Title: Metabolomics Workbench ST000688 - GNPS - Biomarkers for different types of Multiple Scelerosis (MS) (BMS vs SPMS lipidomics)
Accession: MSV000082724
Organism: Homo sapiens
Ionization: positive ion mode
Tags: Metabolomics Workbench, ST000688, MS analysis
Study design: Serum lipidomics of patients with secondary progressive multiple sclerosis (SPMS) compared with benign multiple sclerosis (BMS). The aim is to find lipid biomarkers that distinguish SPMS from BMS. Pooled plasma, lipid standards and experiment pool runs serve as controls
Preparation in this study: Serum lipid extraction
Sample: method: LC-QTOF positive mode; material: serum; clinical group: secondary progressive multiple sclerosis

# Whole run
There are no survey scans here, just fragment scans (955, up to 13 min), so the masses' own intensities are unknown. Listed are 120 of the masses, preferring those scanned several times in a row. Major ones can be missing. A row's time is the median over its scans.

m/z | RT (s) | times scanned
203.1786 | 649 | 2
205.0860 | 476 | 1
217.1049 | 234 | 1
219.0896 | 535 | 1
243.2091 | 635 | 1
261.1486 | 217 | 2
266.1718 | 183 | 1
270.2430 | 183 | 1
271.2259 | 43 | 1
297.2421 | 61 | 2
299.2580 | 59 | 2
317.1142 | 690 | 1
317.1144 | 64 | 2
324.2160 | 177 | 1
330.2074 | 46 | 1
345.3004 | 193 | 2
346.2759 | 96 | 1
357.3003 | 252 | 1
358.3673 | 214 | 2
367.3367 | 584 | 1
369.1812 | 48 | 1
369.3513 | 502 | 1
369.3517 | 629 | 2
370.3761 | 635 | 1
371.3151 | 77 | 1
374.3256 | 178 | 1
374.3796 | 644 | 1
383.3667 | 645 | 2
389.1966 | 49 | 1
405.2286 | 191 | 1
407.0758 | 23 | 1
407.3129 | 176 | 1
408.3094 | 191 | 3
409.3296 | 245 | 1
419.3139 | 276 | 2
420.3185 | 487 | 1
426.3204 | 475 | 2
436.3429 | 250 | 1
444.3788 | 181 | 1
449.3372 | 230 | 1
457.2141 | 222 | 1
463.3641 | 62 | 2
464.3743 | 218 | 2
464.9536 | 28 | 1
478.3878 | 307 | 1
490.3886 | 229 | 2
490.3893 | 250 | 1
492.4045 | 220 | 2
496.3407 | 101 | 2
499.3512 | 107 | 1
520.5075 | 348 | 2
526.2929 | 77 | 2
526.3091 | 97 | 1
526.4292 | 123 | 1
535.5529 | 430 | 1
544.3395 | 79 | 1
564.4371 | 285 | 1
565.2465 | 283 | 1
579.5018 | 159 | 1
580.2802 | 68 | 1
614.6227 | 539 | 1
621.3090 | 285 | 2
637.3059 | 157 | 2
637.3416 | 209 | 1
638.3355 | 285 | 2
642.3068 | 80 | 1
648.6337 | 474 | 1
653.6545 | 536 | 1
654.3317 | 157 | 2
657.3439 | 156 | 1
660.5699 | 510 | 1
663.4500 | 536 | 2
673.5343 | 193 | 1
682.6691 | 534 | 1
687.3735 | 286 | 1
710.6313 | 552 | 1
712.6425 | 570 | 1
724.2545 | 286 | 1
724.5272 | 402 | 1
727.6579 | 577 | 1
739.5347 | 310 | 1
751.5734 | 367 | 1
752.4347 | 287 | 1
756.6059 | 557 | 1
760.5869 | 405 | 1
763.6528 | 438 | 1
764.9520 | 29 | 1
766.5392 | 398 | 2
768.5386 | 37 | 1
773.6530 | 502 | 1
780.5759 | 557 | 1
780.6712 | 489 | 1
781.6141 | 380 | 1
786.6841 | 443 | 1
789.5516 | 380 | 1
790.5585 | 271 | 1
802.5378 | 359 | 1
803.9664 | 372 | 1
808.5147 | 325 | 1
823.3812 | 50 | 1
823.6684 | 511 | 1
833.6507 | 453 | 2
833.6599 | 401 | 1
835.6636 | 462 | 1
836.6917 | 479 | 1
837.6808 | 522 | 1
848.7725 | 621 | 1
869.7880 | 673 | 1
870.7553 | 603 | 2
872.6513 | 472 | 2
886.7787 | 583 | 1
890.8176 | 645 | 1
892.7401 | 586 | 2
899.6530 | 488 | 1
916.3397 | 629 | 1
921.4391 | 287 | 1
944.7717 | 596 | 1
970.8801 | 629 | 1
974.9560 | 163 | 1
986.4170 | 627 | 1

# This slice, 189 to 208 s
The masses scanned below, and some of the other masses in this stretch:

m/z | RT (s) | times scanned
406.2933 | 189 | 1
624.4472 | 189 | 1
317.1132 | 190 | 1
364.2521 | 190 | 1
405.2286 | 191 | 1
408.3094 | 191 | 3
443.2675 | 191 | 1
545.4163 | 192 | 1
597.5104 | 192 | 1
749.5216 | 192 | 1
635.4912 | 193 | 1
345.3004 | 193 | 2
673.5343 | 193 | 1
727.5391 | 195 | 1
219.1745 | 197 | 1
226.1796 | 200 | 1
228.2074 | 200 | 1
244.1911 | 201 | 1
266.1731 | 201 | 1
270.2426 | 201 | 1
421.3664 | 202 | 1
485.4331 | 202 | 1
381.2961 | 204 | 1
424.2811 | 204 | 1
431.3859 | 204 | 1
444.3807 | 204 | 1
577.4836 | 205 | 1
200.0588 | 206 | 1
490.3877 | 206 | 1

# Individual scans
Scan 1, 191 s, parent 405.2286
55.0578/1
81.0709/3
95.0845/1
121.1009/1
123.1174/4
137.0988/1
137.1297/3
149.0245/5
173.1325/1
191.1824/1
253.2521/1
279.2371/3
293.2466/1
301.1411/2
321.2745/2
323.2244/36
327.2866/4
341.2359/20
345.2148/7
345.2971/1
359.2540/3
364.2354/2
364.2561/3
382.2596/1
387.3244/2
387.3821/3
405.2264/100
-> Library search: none. Formula: undetermined. Low-mass fragments fit 123.1174 C9H15+, 81.0709 C6H9+.

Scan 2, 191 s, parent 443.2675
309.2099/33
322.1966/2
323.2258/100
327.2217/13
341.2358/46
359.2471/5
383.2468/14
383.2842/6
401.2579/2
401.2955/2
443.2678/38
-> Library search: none. Formula candidates: C20H45O6P2+, score 0.13. Losses from the precursor: C2H4O2 to 383.2468.

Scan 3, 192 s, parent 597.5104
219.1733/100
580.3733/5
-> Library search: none. Formula candidates: C36H69O6+, score 0.88. The first would be C36H68O6 as [M+H]+.

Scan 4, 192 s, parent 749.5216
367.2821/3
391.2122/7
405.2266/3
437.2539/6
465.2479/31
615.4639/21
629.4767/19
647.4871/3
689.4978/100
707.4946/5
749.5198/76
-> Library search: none. Formula candidates: C43H73O10+, score 0.40. Losses from the precursor: C2H4O2 to 689.4978.

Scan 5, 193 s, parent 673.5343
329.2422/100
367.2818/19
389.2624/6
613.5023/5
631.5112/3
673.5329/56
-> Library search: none. Formula candidates: C37H73N2O8+, score 0.11.

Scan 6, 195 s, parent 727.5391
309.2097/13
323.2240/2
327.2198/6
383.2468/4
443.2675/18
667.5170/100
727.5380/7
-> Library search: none. Formula candidates: C40H76N2O7P+, score 0.27. Losses from the precursor: C2H4O2 to 667.5170.

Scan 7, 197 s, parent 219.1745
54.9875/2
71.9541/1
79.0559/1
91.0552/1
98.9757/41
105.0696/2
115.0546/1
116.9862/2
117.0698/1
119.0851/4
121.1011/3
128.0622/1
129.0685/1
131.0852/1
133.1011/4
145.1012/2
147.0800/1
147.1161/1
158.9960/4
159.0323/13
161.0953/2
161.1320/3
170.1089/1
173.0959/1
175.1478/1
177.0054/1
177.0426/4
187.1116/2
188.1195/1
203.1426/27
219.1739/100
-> Ion formula C15H23O+; adduct and structure open.

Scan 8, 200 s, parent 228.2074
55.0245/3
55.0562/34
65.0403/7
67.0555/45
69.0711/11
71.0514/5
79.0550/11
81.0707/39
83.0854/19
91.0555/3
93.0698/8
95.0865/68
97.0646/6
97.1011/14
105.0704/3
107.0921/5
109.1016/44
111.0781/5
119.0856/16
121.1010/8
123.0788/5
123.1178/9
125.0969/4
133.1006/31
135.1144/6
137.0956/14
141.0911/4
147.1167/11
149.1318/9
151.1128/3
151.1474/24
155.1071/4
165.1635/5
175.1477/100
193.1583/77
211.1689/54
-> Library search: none. Formula: undetermined. Low-mass fragments fit 151.1474 C11H19+, 123.1178 C9H15+, 109.1016 C8H13+, 97.1011 C7H13+, 83.0854 C6H11+, 81.0707 C6H9+.

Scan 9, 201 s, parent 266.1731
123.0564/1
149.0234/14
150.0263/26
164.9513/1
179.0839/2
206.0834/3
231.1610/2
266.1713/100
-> Ion formula C13H25NNaO3+; adduct and structure open. Another ion of the same compound would help confirm this.

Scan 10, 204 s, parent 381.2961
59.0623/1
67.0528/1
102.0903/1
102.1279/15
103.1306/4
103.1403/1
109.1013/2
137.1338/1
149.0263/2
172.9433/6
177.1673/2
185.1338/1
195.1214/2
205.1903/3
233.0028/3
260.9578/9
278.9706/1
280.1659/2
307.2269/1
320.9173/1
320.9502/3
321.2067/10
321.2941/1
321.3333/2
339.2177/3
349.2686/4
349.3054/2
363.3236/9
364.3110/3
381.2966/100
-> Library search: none. Formula: undetermined. Losses from the precursor: CH4O to 349.2686. Low-mass fragments fit 109.1013 C8H13+, 102.1279 C6H16N+.

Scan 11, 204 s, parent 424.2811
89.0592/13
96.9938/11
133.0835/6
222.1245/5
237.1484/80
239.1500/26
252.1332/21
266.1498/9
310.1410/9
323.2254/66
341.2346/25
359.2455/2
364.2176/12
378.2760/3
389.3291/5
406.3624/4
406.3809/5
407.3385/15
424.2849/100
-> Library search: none. Formula candidates: C22H38N3O5+, score 0.47. Low-mass fragments fit 89.0592 C4H9O2+.

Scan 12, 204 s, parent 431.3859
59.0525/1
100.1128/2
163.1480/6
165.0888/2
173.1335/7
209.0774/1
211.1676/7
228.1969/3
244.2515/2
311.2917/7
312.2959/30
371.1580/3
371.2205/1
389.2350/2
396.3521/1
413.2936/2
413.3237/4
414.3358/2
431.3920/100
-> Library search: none. Formula: undetermined. Low-mass fragments fit 163.1480 C12H19+, 100.1128 C6H14N+.

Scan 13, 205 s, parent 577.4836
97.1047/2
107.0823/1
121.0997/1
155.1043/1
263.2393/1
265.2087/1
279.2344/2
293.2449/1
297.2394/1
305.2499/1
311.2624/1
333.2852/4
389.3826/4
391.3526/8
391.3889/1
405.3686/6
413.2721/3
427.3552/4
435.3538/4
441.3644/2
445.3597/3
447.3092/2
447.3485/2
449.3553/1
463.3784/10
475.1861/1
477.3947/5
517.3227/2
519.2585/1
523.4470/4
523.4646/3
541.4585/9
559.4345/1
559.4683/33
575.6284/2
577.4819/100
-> Ion formula probably C36H65O5+. Estimated probability 0.80.
Peak assignments:
m/z 447.3485 C28H47O4+
m/z 463.3784 C29H51O4+
m/z 477.3947 C30H53O4+
m/z 523.4470 C36H59O2+ (loss of 3 H2O)
m/z 541.4585 C36H61O3+ (loss of 2 H2O)
m/z 559.4683 C36H63O4+ (loss of H2O)
m/z 577.4819 precursor

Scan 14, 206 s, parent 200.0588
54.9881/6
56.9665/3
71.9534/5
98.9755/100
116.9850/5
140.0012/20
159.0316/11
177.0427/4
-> Likely calcium adduct ion: CaC7H14NO3+. Estimated probability 0.58.

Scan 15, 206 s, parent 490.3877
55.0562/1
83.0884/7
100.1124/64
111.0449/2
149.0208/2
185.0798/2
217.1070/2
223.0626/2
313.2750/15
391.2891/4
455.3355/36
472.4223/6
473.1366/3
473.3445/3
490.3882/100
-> Ion formula probably C30H52NO4+. A better scan would help confirm this. Estimated probability 0.66.
Peak assignments:
m/z 100.1124 C6H14N+
m/z 313.2750 C19H37O3+
m/z 490.3882 precursor

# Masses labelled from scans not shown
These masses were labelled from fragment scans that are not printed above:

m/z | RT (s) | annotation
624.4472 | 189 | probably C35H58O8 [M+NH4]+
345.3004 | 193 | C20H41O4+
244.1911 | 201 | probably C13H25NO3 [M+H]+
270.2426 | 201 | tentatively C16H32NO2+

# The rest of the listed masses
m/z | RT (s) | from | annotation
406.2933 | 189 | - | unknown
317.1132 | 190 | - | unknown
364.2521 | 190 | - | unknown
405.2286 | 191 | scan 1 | unknown
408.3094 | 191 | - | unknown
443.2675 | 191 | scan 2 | unknown
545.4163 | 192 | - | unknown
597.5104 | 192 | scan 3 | unknown
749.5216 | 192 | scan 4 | unknown
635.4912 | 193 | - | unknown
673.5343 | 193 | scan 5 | unknown
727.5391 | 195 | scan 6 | unknown
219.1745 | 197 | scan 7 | probably C15H23O+
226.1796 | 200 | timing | probably [M+H-H2O]+ of the molecule that gives 244.1911 (C13H25NO3)
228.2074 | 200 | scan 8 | unknown
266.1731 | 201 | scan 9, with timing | probably [M+Na]+ of the molecule that gives 244.1911 (C13H25NO3)
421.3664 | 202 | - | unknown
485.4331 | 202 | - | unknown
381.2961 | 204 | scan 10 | unknown
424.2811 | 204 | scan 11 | unknown
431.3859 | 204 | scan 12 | unknown
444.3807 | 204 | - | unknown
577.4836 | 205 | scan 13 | tentatively C36H65O5+
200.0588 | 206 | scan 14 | probably a calcium adduct ion
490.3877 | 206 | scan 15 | tentatively C30H52NO4+

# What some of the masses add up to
- At 201 s, 3 masses probably come from one molecule, C13H25NO3: 244.1911 [M+H]+, 266.1731 [M+Na]+ and 226.1796 [M+H-H2O]+.